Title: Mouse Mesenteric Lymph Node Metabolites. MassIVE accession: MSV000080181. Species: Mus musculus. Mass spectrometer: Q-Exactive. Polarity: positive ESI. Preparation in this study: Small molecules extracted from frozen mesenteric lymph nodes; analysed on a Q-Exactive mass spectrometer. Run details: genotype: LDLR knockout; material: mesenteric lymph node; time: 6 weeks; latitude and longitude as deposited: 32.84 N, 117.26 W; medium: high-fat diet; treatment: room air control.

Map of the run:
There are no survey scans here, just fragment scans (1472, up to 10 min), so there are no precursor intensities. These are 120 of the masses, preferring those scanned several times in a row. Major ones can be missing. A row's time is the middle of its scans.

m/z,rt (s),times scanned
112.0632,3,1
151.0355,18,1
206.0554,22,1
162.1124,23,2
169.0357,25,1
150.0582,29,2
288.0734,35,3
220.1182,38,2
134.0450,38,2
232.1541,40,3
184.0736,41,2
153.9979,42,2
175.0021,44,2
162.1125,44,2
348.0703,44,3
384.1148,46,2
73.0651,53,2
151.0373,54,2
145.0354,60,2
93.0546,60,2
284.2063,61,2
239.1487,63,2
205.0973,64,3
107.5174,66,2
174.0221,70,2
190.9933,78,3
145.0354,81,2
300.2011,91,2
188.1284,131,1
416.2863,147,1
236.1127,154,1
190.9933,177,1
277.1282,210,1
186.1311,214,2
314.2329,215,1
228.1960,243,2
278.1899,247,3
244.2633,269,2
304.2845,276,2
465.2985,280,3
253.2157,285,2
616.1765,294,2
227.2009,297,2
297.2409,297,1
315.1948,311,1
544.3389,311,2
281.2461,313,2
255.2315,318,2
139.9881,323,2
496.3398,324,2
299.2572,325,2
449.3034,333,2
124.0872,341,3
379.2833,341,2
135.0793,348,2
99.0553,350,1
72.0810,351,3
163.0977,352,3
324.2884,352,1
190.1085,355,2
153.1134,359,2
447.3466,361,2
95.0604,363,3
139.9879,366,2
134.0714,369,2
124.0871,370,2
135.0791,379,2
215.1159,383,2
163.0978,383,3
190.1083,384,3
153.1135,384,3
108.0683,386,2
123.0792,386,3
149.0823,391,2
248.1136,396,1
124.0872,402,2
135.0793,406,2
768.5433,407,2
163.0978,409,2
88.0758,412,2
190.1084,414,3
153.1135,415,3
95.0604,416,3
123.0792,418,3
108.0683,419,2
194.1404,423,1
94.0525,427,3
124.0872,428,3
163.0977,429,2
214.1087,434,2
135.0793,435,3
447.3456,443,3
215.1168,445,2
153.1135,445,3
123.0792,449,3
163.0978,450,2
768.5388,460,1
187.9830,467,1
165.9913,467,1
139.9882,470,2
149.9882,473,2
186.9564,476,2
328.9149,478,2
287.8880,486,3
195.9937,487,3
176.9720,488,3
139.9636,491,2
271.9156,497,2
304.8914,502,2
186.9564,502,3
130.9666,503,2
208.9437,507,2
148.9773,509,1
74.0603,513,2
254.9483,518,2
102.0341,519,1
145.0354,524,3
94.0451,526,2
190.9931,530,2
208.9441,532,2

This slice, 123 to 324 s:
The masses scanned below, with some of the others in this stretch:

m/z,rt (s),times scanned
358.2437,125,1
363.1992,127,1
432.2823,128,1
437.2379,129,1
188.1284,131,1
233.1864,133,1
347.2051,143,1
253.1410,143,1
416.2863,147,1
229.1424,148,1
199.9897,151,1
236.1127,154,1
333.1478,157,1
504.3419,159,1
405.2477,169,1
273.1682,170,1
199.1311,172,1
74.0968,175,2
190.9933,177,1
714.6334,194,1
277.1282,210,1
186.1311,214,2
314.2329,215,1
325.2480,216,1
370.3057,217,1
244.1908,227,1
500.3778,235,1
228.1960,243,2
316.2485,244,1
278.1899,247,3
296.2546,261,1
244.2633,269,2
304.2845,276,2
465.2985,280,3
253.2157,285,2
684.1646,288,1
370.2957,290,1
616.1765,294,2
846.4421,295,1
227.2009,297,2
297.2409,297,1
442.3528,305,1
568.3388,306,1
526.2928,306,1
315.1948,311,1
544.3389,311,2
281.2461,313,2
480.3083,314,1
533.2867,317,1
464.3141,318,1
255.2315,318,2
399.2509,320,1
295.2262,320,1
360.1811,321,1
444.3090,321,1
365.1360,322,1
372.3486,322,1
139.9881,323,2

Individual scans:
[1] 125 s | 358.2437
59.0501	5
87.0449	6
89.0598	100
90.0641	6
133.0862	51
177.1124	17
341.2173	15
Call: Likely formula C15H32O8 ([M+NH4]+, ion C15H36NO8+). Estimated probability 0.99.
Peak formulas, by exact mass:
59.0501 C3H7O+
87.0449 C4H7O2+
89.0598 C4H9O2+
133.0862 C6H13O3+
177.1124 C8H17O4+
341.2173 C15H33O8+ loss of NH3

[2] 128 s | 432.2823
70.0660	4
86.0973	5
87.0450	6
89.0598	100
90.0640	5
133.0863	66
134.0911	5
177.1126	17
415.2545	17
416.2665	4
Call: [M+NH4]+ of C18H38O10, probably Nonaethylene glycol, OCCOCCOCCOCCOCCOCCOCCOCCOCCO. Estimated probability 0.87.
Peak formulas, by exact mass:
87.0450 C4H7O2+
89.0598 C4H9O2+ (piece *CCOCCO)
133.0863 C6H13O3+ (piece *CCOCCOCCO)
177.1126 C8H17O4+ (piece *CCOCCOCCOCCO)
415.2545 C18H39O10+ loss of NH3
Structure candidates for C18H38O10 [M+NH4]+, most likely first:
Nonaethylene glycol, OCCOCCOCCOCCOCCOCCOCCOCCOCCO 0.87
something else 0.13

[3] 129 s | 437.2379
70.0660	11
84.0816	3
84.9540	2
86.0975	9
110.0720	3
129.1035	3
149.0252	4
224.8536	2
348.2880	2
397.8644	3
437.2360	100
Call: Elutes with scan 2, and together they fit one molecule, C18H38O10, as [M+NH4]+ there and [M+Na]+ here. Going by this scan only: By mass alone: 84.0816 C5H10N+, 70.0660 C4H8N+.

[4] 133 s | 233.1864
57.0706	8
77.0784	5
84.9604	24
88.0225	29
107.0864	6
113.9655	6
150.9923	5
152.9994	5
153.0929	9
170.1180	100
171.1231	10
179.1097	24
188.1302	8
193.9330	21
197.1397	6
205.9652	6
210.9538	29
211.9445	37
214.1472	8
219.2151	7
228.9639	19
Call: Tentative composition C11H25N2O3+. The call may need more than this one scan. Some main peaks are unassigned, so the spectrum may be mixed.

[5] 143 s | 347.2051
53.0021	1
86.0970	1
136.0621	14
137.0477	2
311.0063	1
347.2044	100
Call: Tentative composition C15H32NaO7+. This ion alone may not settle the call.

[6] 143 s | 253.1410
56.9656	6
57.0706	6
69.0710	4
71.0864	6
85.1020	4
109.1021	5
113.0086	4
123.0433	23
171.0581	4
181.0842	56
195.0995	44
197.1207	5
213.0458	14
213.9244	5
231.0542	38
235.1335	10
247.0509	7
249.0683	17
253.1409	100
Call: Tentative composition C12H22NaO4+. Estimated probability 0.76.
Peak formulas, by exact mass:
57.0706 C4H9+
71.0864 C5H11+
85.1020 C6H13+
109.1021 C8H13+
123.0433 C7H7O2+
181.0842 C8H14NaO3+ loss of C4H8O
195.0995 C9H16NaO3+ loss of C3H6O
253.1409 C12H22NaO4+ precursor
Structure candidates for C12H22O4 [M+Na]+, most likely first:
10-ethoxy-10-oxodecanoic acid, CCOC(=O)CCCCCCCCC(=O)O 0.11
something else 0.89

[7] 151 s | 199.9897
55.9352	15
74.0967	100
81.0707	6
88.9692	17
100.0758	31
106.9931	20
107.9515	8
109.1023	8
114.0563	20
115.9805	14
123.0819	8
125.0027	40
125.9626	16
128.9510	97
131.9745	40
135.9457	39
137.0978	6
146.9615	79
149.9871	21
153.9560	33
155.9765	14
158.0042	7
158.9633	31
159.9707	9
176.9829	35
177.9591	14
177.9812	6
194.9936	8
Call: Reads as inorganic or metal-containing ion. Estimated probability 0.80.

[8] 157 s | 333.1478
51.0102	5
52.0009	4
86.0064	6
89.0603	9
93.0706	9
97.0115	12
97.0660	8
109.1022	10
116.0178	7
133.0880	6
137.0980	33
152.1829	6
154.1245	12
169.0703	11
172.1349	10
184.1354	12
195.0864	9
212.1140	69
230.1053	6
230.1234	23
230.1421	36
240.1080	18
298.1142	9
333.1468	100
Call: By mass alone: 109.1022 C8H13+, 93.0706 C7H9+, 89.0603 C4H9O2+.

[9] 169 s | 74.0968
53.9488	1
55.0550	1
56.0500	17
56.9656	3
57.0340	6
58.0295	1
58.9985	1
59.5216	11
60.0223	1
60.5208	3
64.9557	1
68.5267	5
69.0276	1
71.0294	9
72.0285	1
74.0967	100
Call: Tentative composition C4H12N+.

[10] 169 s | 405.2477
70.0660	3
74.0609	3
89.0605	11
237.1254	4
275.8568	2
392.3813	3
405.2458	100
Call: By mass alone: 89.0605 C4H9O2+, 74.0609 C3H8NO+, 70.0660 C4H8N+.

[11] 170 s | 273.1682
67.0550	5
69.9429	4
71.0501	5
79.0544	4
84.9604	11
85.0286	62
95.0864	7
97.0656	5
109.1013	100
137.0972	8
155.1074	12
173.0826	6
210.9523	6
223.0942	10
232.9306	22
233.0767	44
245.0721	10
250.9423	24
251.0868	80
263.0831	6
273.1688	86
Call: By mass alone: 109.1013 C8H13+, 95.0864 C7H11+, 85.0286 C4H5O2+, 71.0501 C4H7O+.

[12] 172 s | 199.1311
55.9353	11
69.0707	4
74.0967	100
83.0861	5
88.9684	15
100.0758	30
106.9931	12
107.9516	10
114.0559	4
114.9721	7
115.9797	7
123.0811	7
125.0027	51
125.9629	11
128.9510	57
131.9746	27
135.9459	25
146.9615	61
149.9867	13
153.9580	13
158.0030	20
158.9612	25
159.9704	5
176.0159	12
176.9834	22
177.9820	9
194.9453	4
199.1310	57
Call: Tentative composition C9H20NaO3+. This ion alone may not settle the call. Some main peaks are unassigned, so the spectrum may be mixed.

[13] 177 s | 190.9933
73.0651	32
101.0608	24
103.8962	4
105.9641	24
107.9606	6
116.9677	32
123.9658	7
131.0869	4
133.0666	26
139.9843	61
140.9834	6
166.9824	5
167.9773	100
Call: Reads as inorganic or metal-containing ion. Estimated probability 0.80.

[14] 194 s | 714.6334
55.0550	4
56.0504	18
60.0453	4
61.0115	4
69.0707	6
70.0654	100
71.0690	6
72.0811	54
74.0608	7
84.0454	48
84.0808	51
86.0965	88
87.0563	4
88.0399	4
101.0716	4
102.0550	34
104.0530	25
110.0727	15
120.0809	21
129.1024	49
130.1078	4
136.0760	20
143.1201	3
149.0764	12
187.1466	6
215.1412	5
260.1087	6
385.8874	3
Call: By mass alone: 136.0760 C8H10NO+, 120.0809 C8H10N+, 102.0550 C4H8NO2+, 86.0965 C5H12N+, 84.0808 C5H10N+, 84.0454 C4H6NO+, 74.0608 C3H8NO+, 72.0811 C4H10N+, 70.0654 C4H8N+, 69.0707 C5H9+, 56.0504 C3H6N+.

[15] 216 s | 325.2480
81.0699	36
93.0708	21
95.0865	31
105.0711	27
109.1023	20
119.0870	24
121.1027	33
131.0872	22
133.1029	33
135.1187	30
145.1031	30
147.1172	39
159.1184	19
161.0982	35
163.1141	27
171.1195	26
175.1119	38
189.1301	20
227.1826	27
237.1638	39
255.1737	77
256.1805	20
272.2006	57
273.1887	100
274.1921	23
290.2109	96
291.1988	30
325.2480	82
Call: Precursor loses H2O + NH3 to 290.2109. By mass alone: 147.1172 C11H15+, 95.0865 C7H11+, 93.0708 C7H9+, 81.0699 C6H9+.

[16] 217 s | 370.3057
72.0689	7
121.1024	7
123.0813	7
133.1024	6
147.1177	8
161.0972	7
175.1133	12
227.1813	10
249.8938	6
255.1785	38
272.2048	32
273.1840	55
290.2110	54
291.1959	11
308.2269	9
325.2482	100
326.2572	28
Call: Precursor loses C2H7N to 325.2482. By mass alone: 147.1177 C11H15+, 123.0813 C8H11O+.

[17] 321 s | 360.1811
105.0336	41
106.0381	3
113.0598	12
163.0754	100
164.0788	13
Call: Tentatively Di(propylene glycol) dibenzoate, CC(COCC(C)OC(=O)c1ccccc1)OC(=O)c1ccccc1 (C20H22O5, [M+NH4]+). Estimated probability 0.62. Likely class: Benzene and substituted derivatives.
Peak formulas, by exact mass:
105.0336 C7H5O+
113.0598 C6H9O2+
163.0754 C10H11O2+
Structure candidates for C20H22O5 [M+NH4]+, most likely first:
Di(propylene glycol) dibenzoate, CC(COCC(C)OC(=O)c1ccccc1)OC(=O)c1ccccc1 0.62
2-(2-benzoyloxypropoxy)propyl benzoate, CC(COC(=O)c1ccccc1)OCC(C)OC(=O)c1ccccc1 0.14
2-(1-benzoyloxypropan-2-yloxy)propyl benzoate, CC(COC(=O)c1ccccc1)OC(C)COC(=O)c1ccccc1 0.06
3-(3-benzoyloxypropoxy)propyl benzoate, O=C(OCCCOCCCOC(=O)c1ccccc1)c1ccccc1 0.04
something else 0.14

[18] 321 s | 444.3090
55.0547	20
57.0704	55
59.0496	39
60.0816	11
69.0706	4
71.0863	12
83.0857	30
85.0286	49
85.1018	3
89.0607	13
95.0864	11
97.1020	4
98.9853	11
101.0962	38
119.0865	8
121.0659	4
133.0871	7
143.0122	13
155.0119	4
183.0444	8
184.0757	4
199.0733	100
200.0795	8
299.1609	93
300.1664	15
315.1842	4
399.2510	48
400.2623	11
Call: Likely formula C20H43O7P ([M+NH4]+, ion C20H47NO7P+). Estimated probability 0.84.
Peak formulas, by exact mass:
55.0547 C4H7+
57.0704 C4H9+
59.0496 C3H7O+
71.0863 C5H11+
83.0857 C6H11+
85.0286 C4H5O2+
89.0607 C4H9O2+
95.0864 C7H11+
97.1020 C7H13+
101.0962 C6H13O+
119.0865 C9H11+
199.0733 C6H16O5P+
299.1609 C12H28O6P+
399.2510 C18H40O7P+ loss of C2H7N

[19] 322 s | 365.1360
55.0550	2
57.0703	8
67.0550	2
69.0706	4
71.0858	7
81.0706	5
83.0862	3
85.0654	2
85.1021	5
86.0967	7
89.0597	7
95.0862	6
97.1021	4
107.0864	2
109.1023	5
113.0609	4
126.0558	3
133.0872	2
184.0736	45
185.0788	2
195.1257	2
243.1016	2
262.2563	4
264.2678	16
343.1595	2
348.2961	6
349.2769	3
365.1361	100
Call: Comes out with scan 17, and the two masses fit one molecule, C20H22O5, as [M+NH4]+ there and [M+Na]+ here. Without that clue: By mass alone: 126.0558 C6H8NO2+, 97.1021 C7H13+, 95.0862 C7H11+, 89.0597 C4H9O2+, 86.0967 C5H12N+, 85.1021 C6H13+, 83.0862 C6H11+, 81.0706 C6H9+, 71.0858 C5H11+, 69.0706 C5H9+, 57.0703 C4H9+.

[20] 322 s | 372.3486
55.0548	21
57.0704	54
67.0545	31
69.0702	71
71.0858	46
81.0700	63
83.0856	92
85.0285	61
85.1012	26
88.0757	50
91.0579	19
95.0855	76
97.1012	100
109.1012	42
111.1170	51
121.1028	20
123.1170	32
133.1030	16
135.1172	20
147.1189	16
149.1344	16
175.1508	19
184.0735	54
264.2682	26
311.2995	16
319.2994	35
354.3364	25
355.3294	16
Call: Formula candidates: C22H46NO3+, score 0.86. If right, neutral C22H45NO3, [M+H]+. If C22H46NO3+: fragment formulas: 354.3364 C22H44NO2+, 319.2994 C22H39O+, 135.1172 C10H15+, 123.1170 C9H15+, 111.1170 C8H15+, 109.1012 C8H13+, 97.1012 C7H13+, 95.0855 C7H11+, 88.0757 C4H10NO+, 85.1012 C6H13+, 85.0285 C4H5O2+, 83.0856 C6H11+, 81.0700 C6H9+, 71.0858 C5H11+, 69.0702 C5H9+, 67.0545 C5H7+, 57.0704 C4H9+, 55.0548 C4H7+.

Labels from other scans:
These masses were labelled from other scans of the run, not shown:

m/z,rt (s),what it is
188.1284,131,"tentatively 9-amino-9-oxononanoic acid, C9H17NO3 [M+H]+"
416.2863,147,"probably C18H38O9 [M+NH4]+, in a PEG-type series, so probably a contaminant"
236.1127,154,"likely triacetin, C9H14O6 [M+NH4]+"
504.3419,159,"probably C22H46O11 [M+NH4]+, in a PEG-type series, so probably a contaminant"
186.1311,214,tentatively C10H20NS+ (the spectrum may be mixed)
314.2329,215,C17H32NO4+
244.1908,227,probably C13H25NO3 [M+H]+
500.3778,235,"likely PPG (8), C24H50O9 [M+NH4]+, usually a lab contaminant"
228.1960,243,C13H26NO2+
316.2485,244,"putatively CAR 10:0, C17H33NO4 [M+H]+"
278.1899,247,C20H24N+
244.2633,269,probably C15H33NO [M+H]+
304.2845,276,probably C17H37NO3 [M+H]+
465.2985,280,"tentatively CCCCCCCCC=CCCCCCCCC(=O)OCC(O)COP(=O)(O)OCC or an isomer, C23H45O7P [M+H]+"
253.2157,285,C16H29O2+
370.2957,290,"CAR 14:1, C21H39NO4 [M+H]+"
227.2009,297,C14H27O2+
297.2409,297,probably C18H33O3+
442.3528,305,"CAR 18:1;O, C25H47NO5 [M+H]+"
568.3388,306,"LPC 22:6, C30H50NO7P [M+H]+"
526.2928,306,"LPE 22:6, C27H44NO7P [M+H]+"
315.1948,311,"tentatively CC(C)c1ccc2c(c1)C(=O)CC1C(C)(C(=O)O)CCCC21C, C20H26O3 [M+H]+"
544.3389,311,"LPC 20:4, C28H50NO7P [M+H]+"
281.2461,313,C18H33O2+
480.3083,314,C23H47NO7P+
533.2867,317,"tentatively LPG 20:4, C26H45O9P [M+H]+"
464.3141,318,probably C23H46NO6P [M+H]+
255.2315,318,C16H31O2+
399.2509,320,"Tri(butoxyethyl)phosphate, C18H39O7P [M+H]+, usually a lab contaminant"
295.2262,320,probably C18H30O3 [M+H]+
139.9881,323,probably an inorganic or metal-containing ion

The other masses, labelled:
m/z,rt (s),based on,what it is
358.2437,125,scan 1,probably C15H32O8 [M+NH4]+
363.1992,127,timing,probably [M+Na]+ of the molecule that gives 358.2437 (C15H32O8)
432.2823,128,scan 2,"likely Nonaethylene glycol, C18H38O10 [M+NH4]+, usually a lab contaminant"
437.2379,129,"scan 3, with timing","probably [M+Na]+ of the molecule that gives 432.2823 (likely Nonaethylene glycol), usually a lab contaminant"
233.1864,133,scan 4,tentatively C11H25N2O3+ (the spectrum may be mixed)
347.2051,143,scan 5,tentatively C15H32NaO7+
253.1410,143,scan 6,tentatively C12H22NaO4+
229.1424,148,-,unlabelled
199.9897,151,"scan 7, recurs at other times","probably an inorganic or metal-containing ion (perhaps background, or a peak's tail)"
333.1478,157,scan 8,unlabelled
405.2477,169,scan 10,unlabelled
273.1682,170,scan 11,unlabelled
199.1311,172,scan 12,tentatively C9H20NaO3+ (the spectrum may be mixed)
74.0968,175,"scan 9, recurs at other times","tentatively C4H12N+ (perhaps background, or a peak's tail)"
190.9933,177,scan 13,probably an inorganic or metal-containing ion
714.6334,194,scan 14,unlabelled
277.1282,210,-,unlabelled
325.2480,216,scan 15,unlabelled
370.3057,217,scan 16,unlabelled
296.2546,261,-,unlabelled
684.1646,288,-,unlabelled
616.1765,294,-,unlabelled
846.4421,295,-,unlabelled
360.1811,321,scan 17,"tentatively Di(propylene glycol) dibenzoate, C20H22O5 [M+NH4]+, usually a lab contaminant"
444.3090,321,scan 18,probably C20H43O7P [M+NH4]+
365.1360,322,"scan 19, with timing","probably [M+Na]+ of the molecule that gives 360.1811 (tentatively Di(propylene glycol) dibenzoate), usually a lab contaminant"
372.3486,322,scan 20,unlabelled

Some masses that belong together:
- At 125 s, 2 masses probably come from one molecule, C15H32O8: 358.2437 [M+NH4]+ and 363.1992 [M+Na]+.
- At 128 s, 2 masses probably come from one molecule, likely Nonaethylene glycol (C18H38O10), usually a lab contaminant: 432.2823 [M+NH4]+ and 437.2379 [M+Na]+.
- At 321 s, 2 masses probably come from one molecule, tentatively Di(propylene glycol) dibenzoate (C20H22O5), usually a lab contaminant: 360.1811 [M+NH4]+ and 365.1360 [M+Na]+.